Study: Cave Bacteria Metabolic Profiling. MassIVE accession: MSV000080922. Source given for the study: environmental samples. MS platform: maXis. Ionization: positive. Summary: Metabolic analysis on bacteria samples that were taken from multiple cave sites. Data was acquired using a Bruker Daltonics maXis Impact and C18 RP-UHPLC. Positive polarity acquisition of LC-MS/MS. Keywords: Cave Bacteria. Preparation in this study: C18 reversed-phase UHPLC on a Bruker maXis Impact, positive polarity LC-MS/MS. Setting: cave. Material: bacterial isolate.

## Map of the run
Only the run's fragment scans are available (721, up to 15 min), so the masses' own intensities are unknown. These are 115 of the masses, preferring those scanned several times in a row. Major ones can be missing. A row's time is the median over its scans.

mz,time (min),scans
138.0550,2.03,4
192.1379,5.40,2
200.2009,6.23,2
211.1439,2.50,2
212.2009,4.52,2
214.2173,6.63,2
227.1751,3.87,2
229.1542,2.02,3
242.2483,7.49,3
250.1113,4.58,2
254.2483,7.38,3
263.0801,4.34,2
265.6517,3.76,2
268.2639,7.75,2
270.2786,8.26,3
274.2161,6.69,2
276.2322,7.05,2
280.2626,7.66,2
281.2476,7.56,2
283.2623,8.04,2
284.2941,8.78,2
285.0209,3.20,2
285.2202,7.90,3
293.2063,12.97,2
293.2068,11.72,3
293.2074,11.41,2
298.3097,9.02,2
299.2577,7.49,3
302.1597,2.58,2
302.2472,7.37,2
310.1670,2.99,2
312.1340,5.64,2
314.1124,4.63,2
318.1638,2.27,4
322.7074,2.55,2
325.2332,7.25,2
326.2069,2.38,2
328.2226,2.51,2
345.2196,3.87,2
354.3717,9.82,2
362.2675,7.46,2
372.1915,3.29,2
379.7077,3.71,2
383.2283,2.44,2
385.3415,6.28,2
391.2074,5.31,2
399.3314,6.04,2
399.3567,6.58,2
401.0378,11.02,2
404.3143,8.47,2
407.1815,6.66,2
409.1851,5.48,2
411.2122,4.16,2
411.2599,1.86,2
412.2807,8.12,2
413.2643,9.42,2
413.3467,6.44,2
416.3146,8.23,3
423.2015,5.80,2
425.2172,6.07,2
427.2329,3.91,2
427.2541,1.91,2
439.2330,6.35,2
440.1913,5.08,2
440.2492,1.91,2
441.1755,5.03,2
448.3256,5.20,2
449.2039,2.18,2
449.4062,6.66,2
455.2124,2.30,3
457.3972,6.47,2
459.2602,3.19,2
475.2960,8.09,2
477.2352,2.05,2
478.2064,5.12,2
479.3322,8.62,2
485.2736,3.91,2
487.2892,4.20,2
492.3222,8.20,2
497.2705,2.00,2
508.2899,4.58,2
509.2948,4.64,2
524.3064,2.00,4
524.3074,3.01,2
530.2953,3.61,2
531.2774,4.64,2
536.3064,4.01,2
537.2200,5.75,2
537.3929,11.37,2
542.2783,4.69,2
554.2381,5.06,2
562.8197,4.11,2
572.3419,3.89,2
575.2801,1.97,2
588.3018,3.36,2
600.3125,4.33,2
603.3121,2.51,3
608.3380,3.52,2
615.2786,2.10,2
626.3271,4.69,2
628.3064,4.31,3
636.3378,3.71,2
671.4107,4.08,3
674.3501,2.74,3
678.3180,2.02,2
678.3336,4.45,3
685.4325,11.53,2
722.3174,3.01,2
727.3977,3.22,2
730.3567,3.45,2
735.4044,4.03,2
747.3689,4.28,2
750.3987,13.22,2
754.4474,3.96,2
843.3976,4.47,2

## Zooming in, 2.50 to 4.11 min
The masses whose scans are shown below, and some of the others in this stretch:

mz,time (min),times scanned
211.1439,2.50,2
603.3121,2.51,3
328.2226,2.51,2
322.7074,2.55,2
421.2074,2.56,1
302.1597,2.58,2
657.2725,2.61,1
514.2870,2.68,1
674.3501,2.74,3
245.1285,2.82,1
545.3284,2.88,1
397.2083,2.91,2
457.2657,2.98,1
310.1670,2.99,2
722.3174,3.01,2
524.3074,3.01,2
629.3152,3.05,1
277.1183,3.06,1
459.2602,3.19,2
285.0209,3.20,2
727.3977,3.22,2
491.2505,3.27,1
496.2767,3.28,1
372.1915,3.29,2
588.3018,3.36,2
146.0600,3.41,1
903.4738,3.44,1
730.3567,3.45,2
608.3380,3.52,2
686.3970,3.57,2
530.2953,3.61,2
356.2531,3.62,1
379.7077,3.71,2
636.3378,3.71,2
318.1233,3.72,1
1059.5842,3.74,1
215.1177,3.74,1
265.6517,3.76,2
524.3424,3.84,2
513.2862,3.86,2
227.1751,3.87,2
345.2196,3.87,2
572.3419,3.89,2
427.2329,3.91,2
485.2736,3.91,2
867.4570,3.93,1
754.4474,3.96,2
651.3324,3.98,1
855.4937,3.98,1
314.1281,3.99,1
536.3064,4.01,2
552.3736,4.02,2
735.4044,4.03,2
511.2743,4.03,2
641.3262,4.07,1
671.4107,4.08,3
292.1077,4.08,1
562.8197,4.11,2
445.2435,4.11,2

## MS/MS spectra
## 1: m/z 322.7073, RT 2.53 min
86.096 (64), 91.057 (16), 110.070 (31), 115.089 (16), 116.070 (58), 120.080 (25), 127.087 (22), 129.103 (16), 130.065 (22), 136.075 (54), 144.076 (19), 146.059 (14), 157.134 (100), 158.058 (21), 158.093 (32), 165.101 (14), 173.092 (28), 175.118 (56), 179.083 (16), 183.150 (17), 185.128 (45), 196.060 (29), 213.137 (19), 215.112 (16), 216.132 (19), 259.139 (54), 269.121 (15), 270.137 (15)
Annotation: By mass alone: 116.070 C5H10NO2+, 86.096 C5H12N+. Often a marker: 86.096 (leucine or isoleucine immonium); isomers are possible.

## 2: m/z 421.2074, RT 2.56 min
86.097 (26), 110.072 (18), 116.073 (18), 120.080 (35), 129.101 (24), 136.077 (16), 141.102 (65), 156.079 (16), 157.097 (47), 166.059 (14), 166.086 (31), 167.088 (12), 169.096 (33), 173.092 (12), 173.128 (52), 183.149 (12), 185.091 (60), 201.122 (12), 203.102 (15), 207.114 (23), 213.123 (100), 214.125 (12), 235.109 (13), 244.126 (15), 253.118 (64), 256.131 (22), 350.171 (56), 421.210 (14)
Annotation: Likely formula C20H28N4O6 ([M+H]+, ion C20H29N4O6+).
Peak formulas, by exact mass: m/z 86.097 C5H12N+; m/z 110.072 C5H8N3+; m/z 116.073 C5H10NO2+; m/z 120.080 C8H10N+; m/z 129.101 C6H13N2O+; m/z 136.077 C8H10NO+; m/z 141.102 C7H13N2O+; m/z 157.097 C7H13N2O2+; m/z 166.086 C9H12NO2+; m/z 169.096 C8H13N2O2+; m/z 173.092 C7H13N2O3+; m/z 173.128 C8H17N2O2+; m/z 183.149 C10H19N2O+; m/z 185.091 C8H13N2O3+; m/z 201.122 C9H17N2O3+; m/z 203.102 C8H15N2O4+; m/z 207.114 C11H15N2O2+; m/z 213.123 C10H17N2O3+; m/z 253.118 C12H17N2O4+; m/z 350.171 C17H24N3O5+; m/z 421.210 precursor
Candidates for C20H28N4O6 [M+H]+, with the chance of each: CC(N)C(=O)N1CCCC1C(=O)NC(CO)C(=O)NC(Cc1ccccc1)C(=O)O (in silico), p=0.10; not listed, p=0.90

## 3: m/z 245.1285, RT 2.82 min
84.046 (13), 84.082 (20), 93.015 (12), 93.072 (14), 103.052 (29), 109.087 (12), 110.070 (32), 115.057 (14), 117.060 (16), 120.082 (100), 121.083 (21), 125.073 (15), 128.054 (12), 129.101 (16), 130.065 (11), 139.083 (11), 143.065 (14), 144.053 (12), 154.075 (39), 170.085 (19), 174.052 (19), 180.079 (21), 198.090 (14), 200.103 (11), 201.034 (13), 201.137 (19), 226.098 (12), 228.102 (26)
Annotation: [M+H]+ of C14H16N2O2; a weak lead is cyclo(L-Phe-D-Pro), O=C1NC(Cc2ccccc2)C(=O)N2CCCC12 or something close to it. Much of the strong signal is not assigned to this ion.

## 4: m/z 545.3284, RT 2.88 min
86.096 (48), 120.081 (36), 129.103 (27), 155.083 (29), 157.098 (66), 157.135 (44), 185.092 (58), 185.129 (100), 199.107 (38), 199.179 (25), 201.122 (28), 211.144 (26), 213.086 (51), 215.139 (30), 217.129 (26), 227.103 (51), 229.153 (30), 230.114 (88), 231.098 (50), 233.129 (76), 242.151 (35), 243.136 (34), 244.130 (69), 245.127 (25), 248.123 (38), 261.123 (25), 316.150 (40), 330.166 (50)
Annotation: By mass alone: 86.096 C5H12N+. Often a marker: 86.096 (leucine or isoleucine immonium); isomers are possible.

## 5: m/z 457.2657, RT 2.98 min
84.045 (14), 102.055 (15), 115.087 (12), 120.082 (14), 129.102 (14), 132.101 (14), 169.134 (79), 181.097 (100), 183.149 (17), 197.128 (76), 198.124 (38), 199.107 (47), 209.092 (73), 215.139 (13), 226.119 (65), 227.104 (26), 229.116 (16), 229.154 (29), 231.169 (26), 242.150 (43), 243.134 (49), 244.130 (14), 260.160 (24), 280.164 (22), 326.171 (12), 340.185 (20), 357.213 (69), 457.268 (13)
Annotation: Likely formula C21H36N4O7 ([M+H]+, ion C21H37N4O7+).
Peak formulas, by exact mass: m/z 84.045 C4H6NO+; m/z 102.055 C4H8NO2+; m/z 115.087 C5H11N2O+; m/z 120.082 C8H10N+; m/z 129.102 C6H13N2O+; m/z 132.101 C6H14NO2+; m/z 169.134 C9H17N2O+; m/z 181.097 C9H13N2O2+; m/z 183.149 C10H19N2O+; m/z 197.128 C10H17N2O2+; m/z 198.124 C9H16N3O2+; m/z 199.107 C9H15N2O3+; m/z 209.092 C10H13N2O3+; m/z 215.139 C10H19N2O3+; m/z 226.119 C10H16N3O3+; m/z 227.104 C10H15N2O4+; m/z 229.154 C11H21N2O3+; m/z 231.169 C11H23N2O3+; m/z 242.150 C11H20N3O3+; m/z 243.134 C11H19N2O4+; m/z 260.160 C11H22N3O4+; m/z 280.164 C14H22N3O3+; m/z 326.171 C15H24N3O5+; m/z 340.185 C16H26N3O5+; m/z 357.213 C16H29N4O5+; m/z 457.268 precursor

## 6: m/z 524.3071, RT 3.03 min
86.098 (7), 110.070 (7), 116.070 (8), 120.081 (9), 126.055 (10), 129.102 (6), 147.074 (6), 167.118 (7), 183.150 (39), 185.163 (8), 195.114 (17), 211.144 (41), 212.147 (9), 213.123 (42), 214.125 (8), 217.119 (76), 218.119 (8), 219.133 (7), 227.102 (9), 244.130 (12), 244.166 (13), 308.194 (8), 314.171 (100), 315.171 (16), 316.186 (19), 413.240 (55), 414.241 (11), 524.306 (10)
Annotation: Likely formula C25H41N5O7 ([M+H]+, ion C25H42N5O7+). Class: Polypeptides. A better scan would help confirm this.
Peak formulas, by exact mass: m/z 86.098 C5H12N+; m/z 110.070 C5H8N3+; m/z 116.070 C5H10NO2+; m/z 120.081 C8H10N+; m/z 126.055 C6H8NO2+; m/z 129.102 C6H13N2O+; m/z 167.118 C9H15N2O+; m/z 183.150 C10H19N2O+; m/z 195.114 C10H15N2O2+; m/z 211.144 C11H19N2O2+; m/z 213.123 C10H17N2O3+; m/z 217.119 C9H17N2O4+; m/z 227.102 C10H15N2O4+; m/z 244.130 C10H18N3O4+; m/z 244.166 C11H22N3O3+; m/z 524.306 precursor
Candidates for C25H41N5O7 [M+H]+, with the chance of each: CCC(C)C(NC(=O)C1CCCN1)C(=O)N1CCCC1C(=O)N1CCCC1C(=O)NC(C(=O)O)C(C)O (in silico), p=0.15; CC(C)CC(NC(=O)C1CCCN1)C(=O)N1CCCC1C(=O)N1CCCC1C(=O)NC(C(=O)O)C(C)O (in silico), p=0.07; not listed, p=0.78

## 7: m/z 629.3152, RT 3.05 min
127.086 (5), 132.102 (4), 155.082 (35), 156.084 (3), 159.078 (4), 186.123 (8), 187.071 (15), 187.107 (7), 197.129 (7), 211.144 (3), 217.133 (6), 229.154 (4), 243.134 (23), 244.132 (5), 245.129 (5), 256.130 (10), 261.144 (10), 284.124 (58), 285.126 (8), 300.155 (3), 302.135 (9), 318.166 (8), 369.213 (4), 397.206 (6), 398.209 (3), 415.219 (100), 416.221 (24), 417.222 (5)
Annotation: Likely formula C27H44N6O11 ([M+H]+, ion C27H45N6O11+).
Peak formulas, by exact mass: m/z 127.086 C6H11N2O+; m/z 132.102 C6H14NO2+; m/z 155.082 C7H11N2O2+; m/z 186.123 C8H16N3O2+; m/z 187.107 C8H15N2O3+; m/z 197.129 C10H17N2O2+; m/z 217.133 C13H17N2O+; m/z 229.154 C11H21N2O3+; m/z 245.129 C14H17N2O2+; m/z 256.130 C11H18N3O4+; m/z 284.124 C12H18N3O5+; m/z 302.135 C12H20N3O6+

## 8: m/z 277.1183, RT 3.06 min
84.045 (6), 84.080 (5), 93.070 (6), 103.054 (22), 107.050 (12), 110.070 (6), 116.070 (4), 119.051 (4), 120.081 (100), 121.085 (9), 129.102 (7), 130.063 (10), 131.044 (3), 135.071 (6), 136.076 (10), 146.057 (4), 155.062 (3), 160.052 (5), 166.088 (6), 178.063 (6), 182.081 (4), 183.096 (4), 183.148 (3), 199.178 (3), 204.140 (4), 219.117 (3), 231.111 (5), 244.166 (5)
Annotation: Likely formula C14H16N2O4 ([M+H]+, ion C14H17N2O4+).
Peak formulas, by exact mass: m/z 84.045 C4H6NO+; m/z 84.080 C5H10N+; m/z 93.070 C7H9+; m/z 103.054 C8H7+; m/z 107.050 C7H7O+; m/z 116.070 C5H10NO2+; m/z 120.081 C8H10N+; m/z 129.102 C6H13N2O+; m/z 136.076 C8H10NO+; m/z 231.111 C13H15N2O2+

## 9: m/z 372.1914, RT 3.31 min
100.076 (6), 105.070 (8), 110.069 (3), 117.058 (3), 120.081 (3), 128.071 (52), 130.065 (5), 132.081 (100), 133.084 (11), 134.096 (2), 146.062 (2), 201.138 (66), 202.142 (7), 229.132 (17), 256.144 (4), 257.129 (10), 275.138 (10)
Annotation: Likely formula C20H25N3O4 ([M+H]+, ion C20H26N3O4+). Class: Carboxylic acids and derivatives.
Peak formulas, by exact mass: m/z 100.076 C5H10NO+; m/z 105.070 C8H9+; m/z 128.071 C6H10NO2+; m/z 130.065 C9H8N+; m/z 132.081 C9H10N+; m/z 201.138 C13H17N2+; m/z 229.132 C14H17N2O+; m/z 256.144 C15H18N3O+; m/z 257.129 C15H17N2O2+; m/z 275.138 C15H19N2O3+

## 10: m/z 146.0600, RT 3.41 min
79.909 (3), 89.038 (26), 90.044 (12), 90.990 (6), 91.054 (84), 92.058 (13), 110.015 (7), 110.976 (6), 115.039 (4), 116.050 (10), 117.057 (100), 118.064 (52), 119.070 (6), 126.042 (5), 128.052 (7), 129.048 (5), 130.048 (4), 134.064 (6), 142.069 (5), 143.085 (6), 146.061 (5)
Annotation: The ion is C9H8NO+.
Peak formulas, by exact mass: m/z 89.038 C7H5+; m/z 91.054 C7H7+; m/z 116.050 C8H6N+; m/z 118.064 C8H8N+; m/z 146.061 precursor

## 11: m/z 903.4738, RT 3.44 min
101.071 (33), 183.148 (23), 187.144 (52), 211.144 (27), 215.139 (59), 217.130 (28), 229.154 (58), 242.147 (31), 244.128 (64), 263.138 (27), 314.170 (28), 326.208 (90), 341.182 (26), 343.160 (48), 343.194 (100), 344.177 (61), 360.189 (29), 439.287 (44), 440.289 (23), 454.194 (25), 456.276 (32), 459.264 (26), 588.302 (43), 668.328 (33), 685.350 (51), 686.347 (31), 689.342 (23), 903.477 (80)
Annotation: By mass alone: 101.071 C4H9N2O+.

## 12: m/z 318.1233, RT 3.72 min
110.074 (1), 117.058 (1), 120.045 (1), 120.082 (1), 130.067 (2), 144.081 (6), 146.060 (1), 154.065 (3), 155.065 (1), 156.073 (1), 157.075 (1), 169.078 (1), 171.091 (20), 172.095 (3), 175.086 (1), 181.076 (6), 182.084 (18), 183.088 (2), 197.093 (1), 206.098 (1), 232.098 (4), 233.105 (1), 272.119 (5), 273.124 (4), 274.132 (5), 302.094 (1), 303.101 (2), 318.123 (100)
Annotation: The ion is C19H16N3O2+.
Peak formulas, by exact mass: m/z 120.045 C7H6NO+; m/z 120.082 C8H10N+; m/z 130.067 C9H8N+; m/z 144.081 C10H10N+; m/z 146.060 C9H8NO+; m/z 154.065 C11H8N+; m/z 157.075 C10H9N2+; m/z 169.078 C11H9N2+; m/z 171.091 C11H11N2+; m/z 175.086 C10H11N2O+; m/z 181.076 C12H9N2+; m/z 206.098 C15H12N+; m/z 272.119 C18H14N3+; m/z 274.132 C18H16N3+; m/z 302.094 C18H12N3O2+; m/z 318.123 precursor

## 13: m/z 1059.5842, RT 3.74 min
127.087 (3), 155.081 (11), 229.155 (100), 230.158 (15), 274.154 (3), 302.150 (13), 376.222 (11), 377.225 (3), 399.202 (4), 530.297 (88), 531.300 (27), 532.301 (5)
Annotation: The ion is C54H79N10O12+.
Peak formulas, by exact mass: m/z 155.081 C7H11N2O2+; m/z 229.155 C11H21N2O3+

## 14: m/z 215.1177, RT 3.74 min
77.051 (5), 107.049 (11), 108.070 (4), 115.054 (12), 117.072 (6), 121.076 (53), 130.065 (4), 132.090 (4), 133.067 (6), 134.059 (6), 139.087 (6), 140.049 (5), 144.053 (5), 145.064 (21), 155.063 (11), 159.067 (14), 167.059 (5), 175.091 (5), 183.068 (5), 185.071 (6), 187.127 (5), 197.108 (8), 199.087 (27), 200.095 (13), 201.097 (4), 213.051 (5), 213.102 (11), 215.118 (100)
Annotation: Likely formula C13H14N2O ([M+H]+, ion C13H15N2O+).
Peak formulas, by exact mass: m/z 107.049 C7H7O+; m/z 115.054 C9H7+; m/z 117.072 C9H9+; m/z 121.076 C7H9N2+; m/z 130.065 C9H8N+; m/z 134.059 C8H8NO+; m/z 139.087 C7H11N2O+; m/z 140.049 C10H6N+; m/z 145.064 C10H9O+; m/z 167.059 C11H7N2+; m/z 185.071 C11H9N2O+; m/z 197.108 C13H13N2+; m/z 199.087 C12H11N2O+; m/z 215.118 precursor

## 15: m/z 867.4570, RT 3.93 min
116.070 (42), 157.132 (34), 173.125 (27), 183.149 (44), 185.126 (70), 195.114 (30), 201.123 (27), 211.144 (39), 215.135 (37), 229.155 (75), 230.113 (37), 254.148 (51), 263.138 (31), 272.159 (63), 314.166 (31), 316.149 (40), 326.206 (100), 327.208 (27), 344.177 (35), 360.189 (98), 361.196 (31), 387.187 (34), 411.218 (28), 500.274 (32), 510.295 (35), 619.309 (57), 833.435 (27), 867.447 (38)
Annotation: By mass alone: 116.070 C5H10NO2+.

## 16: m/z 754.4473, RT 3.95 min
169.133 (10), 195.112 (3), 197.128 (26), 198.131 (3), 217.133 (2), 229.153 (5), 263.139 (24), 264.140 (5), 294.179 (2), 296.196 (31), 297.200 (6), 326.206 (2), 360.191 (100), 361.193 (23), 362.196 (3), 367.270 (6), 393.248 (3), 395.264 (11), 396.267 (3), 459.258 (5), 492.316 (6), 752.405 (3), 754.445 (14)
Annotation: Likely formula C39H59N7O8 ([M+H]+, ion C39H60N7O8+). Class: Polypeptides.
Peak formulas, by exact mass: m/z 169.133 C9H17N2O+; m/z 197.128 C10H17N2O2+; m/z 229.153 C11H21N2O3+; m/z 263.139 C14H19N2O3+; m/z 754.445 precursor
Candidates for C39H59N7O8 [M+H]+, with the chance of each: CC(C)C(N)C(=O)N1CCCC1C(=O)NC(C(=O)NC(C(=O)N1CCCC1C(=O)N1CCCC1C(=O)NC(Cc1ccccc1)C(=O)O)C(C)C)C(C)C (in silico), p=0.12; not listed, p=0.88

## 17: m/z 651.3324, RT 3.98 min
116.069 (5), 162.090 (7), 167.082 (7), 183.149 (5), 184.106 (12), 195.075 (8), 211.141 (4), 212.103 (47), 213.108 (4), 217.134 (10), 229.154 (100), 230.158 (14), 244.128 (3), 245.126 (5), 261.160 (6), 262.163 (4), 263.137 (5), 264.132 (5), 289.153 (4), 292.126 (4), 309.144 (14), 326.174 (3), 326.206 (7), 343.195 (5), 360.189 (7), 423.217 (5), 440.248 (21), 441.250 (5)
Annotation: Likely formula C30H46N6O10 ([M+H]+, ion C30H47N6O10+). A better scan would help confirm this.
Peak formulas, by exact mass: m/z 167.082 C8H11N2O2+; m/z 183.149 C10H19N2O+; m/z 211.141 C6H19N4O4+; m/z 212.103 C9H14N3O3+; m/z 217.134 C13H17N2O+; m/z 229.154 C11H21N2O3+; m/z 261.160 C15H21N2O2+; m/z 292.126 C9H18N5O6+

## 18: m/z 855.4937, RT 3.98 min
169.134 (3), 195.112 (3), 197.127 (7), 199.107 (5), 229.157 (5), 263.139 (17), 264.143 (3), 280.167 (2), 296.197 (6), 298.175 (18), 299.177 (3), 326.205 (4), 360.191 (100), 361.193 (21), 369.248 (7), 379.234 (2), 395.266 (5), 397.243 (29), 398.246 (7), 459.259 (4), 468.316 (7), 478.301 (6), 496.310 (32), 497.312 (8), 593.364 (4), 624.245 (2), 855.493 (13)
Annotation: [M+H]+ of C43H66N8O10; a weak lead is CC(C)C(NC(=O)C(NC(=O)C1CCCN1C(=O)C(N)C(C)O)C(C)C)C(=O)NC(C(=O)N1CCCC1C(=O)N1CCCC1C(=O)NC(Cc1ccccc1)C(=O)O)C(C)C or something close to it. Class: Polypeptides.
Peak formulas, by exact mass: m/z 296.197 C15H26N3O3+; m/z 855.493 precursor

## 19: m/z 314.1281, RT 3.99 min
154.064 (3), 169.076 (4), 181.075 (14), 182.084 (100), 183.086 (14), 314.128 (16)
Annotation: [M+H]+ of C20H15N3O; best candidate, uncertain: 3-(9H-pyrido[3,4-b]indol-1-ylmethyl)-1,3-dihydroindol-2-one, O=C1Nc2ccccc2C1Cc1nccc2c1[nH]c1ccccc12.
Peak formulas, by exact mass: m/z 181.075 C12H9N2+; m/z 314.128 precursor
Candidates for C20H15N3O [M+H]+, with the chance of each: 3-(9H-pyrido[3,4-b]indol-1-ylmethyl)-1,3-dihydroindol-2-one, O=C1Nc2ccccc2C1Cc1nccc2c1[nH]c1ccccc12, p=0.66; not listed, p=0.34

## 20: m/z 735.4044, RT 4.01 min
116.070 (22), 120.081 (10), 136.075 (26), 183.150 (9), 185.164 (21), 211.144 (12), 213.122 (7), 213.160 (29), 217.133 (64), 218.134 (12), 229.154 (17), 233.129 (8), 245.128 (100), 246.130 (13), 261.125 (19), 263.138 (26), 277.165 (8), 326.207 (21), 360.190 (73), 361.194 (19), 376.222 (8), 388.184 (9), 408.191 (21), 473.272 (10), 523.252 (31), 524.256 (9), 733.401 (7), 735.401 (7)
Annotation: [M+H]+ of C39H54N6O8; a weak lead is CC(C)CC(N)C(=O)NC(C(=O)NC(Cc1ccc(O)cc1)C(=O)N1CCCC1C(=O)NC(Cc1ccccc1)C(=O)N1CCCC1C(=O)O)C(C)C or something close to it. Class: Polypeptides.
Peak formulas, by exact mass: m/z 116.070 C5H10NO2+; m/z 120.081 C8H10N+; m/z 136.075 C8H10NO+; m/z 183.150 C10H19N2O+; m/z 185.164 C10H21N2O+; m/z 211.144 C11H19N2O2+; m/z 213.160 C11H21N2O2+; m/z 217.133 C13H17N2O+; m/z 229.154 C11H21N2O3+; m/z 233.129 C13H17N2O2+; m/z 245.128 C14H17N2O2+; m/z 735.401 precursor
Candidates for C39H54N6O8 [M+H]+, with the chance of each: CC(C)CC(N)C(=O)NC(C(=O)NC(Cc1ccc(O)cc1)C(=O)N1CCCC1C(=O)NC(Cc1ccccc1)C(=O)N1CCCC1C(=O)O)C(C)C, p=0.38; CCC(C)C(NC(=O)C(N)C(C)C)C(=O)NC(Cc1ccc(O)cc1)C(=O)N1CCCC1C(=O)NC(Cc1ccccc1)C(=O)N1CCCC1C(=O)O (in silico), p=0.03; not listed, p=0.59

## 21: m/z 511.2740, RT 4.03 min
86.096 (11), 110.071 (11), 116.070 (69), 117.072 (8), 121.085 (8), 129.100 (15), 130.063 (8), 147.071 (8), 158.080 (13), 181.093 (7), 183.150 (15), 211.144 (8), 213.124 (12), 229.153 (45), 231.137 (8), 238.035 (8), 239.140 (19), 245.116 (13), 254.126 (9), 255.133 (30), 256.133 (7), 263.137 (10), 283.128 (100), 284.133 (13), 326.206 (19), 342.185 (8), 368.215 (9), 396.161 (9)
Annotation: Likely formula C24H38N4O8 ([M+H]+, ion C24H39N4O8+).
Peak formulas, by exact mass: m/z 86.096 C5H12N+; m/z 110.071 C5H8N3+; m/z 116.070 C5H10NO2+; m/z 121.085 C5H13O3+; m/z 181.093 C4H13N4O4+; m/z 183.150 C10H19N2O+; m/z 211.144 C11H19N2O2+; m/z 213.124 C10H17N2O3+; m/z 229.153 C11H21N2O3+; m/z 231.137 C15H19O2+; m/z 238.035 C10H8NO6+; m/z 239.140 C12H19N2O3+; m/z 256.133 C16H18NO2+; m/z 326.206 C16H28N3O4+; m/z 342.185 C12H28N3O8+

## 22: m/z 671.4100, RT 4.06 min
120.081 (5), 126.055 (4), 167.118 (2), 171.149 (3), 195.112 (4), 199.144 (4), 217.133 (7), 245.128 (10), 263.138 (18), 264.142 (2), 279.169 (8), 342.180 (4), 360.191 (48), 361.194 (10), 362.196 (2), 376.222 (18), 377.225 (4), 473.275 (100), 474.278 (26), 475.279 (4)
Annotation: [M+H]+ of C35H54N6O7; a weak lead is CC(C)CC(NC(=O)C(Cc1ccccc1)NC(=O)C1CCCN1C(=O)C1CCCN1C(=O)C(NC(=O)C(N)C(C)C)C(C)C)C(=O)O or something close to it.
Peak formulas, by exact mass: m/z 120.081 C8H10N+; m/z 126.055 C6H8NO2+; m/z 199.144 C10H19N2O2+; m/z 217.133 C13H17N2O+; m/z 245.128 C14H17N2O2+

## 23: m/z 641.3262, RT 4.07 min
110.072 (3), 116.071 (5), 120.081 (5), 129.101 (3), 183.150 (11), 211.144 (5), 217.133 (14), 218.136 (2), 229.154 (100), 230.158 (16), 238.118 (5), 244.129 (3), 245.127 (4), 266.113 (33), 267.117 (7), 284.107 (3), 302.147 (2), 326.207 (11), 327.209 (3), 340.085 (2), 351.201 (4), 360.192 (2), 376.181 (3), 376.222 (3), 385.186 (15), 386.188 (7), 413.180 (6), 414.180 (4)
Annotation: Tentative composition C32H45N6O8+. A better scan would help confirm this.
Peak formulas, by exact mass: m/z 116.071 C5H10NO2+; m/z 120.081 C8H10N+; m/z 183.150 C10H19N2O+; m/z 211.144 C11H19N2O2+; m/z 217.133 C13H17N2O+; m/z 229.154 C11H21N2O3+; m/z 238.118 C11H16N3O3+

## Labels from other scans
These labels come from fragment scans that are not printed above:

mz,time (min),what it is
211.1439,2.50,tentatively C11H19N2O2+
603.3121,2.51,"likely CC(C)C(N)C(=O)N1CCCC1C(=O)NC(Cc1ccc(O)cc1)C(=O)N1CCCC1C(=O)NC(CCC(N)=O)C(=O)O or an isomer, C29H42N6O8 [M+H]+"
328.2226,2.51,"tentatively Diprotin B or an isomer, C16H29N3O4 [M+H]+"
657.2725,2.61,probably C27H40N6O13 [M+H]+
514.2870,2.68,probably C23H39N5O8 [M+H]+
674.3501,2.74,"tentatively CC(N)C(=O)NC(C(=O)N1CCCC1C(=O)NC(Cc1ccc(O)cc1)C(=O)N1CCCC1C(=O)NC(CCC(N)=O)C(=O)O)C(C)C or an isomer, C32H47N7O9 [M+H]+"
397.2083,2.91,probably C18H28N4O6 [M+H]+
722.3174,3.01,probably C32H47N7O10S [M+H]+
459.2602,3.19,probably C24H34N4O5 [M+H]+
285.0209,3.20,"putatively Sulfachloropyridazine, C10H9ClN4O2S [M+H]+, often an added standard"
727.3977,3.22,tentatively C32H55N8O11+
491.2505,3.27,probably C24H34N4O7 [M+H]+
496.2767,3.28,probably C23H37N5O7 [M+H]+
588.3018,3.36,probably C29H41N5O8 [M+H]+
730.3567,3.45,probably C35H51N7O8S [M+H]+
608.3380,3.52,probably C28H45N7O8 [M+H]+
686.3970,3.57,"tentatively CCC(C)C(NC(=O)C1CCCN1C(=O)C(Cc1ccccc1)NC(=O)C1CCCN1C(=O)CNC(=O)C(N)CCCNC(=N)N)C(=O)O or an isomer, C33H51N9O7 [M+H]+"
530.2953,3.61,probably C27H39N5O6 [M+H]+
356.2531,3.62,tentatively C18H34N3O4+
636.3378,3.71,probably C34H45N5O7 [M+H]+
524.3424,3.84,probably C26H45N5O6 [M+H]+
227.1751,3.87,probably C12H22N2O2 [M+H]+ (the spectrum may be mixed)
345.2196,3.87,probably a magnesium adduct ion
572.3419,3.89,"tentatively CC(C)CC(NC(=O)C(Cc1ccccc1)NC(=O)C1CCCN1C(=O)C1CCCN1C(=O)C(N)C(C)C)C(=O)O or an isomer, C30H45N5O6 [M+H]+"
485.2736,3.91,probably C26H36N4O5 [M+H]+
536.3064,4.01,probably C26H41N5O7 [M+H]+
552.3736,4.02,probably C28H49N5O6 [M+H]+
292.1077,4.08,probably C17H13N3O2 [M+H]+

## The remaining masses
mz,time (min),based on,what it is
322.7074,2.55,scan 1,not assigned
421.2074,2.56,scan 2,probably C20H28N4O6 [M+H]+
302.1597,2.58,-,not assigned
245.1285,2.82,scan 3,"tentatively cyclo(L-Phe-D-Pro) or an isomer, C14H16N2O2 [M+H]+ (the spectrum may be mixed)"
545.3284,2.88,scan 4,not assigned
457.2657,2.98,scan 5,probably C21H36N4O7 [M+H]+
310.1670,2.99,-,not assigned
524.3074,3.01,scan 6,probably C25H41N5O7 [M+H]+
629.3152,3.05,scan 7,probably C27H44N6O11 [M+H]+
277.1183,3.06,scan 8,probably C14H16N2O4 [M+H]+
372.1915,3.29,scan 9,probably C20H25N3O4 [M+H]+
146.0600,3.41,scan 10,C9H8NO+
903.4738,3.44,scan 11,not assigned
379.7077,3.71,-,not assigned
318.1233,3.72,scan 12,C19H16N3O2+
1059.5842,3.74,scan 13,C54H79N10O12+
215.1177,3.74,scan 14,probably C13H14N2O [M+H]+
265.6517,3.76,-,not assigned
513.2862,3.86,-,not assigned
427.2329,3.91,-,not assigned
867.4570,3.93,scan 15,not assigned
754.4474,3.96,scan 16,probably C39H59N7O8 [M+H]+
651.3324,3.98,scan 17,probably C30H46N6O10 [M+H]+
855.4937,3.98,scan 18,"tentatively CC(C)C(NC(=O)C(NC(=O)C1CCCN1C(=O)C(N)C(C)O)C(C)C)C(=O)NC(C(=O)N1CCCC1C(=O)N1CCCC1C(=O)NC(Cc1ccccc1)C(=O)O)C(C)C or an isomer, C43H66N8O10 [M+H]+"
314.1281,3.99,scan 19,"tentatively 3-(9H-pyrido[3,4-b]indol-1-ylmethyl)-1,3-dihydroindol-2-one, C20H15N3O [M+H]+"
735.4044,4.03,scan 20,"tentatively CC(C)CC(N)C(=O)NC(C(=O)NC(Cc1ccc(O)cc1)C(=O)N1CCCC1C(=O)NC(Cc1ccccc1)C(=O)N1CCCC1C(=O)O)C(C)C or an isomer, C39H54N6O8 [M+H]+"
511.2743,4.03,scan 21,probably C24H38N4O8 [M+H]+
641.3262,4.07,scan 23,tentatively C32H45N6O8+
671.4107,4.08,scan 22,"tentatively CC(C)CC(NC(=O)C(Cc1ccccc1)NC(=O)C1CCCN1C(=O)C1CCCN1C(=O)C(NC(=O)C(N)C(C)C)C(C)C)C(=O)O or an isomer, C35H54N6O7 [M+H]+"
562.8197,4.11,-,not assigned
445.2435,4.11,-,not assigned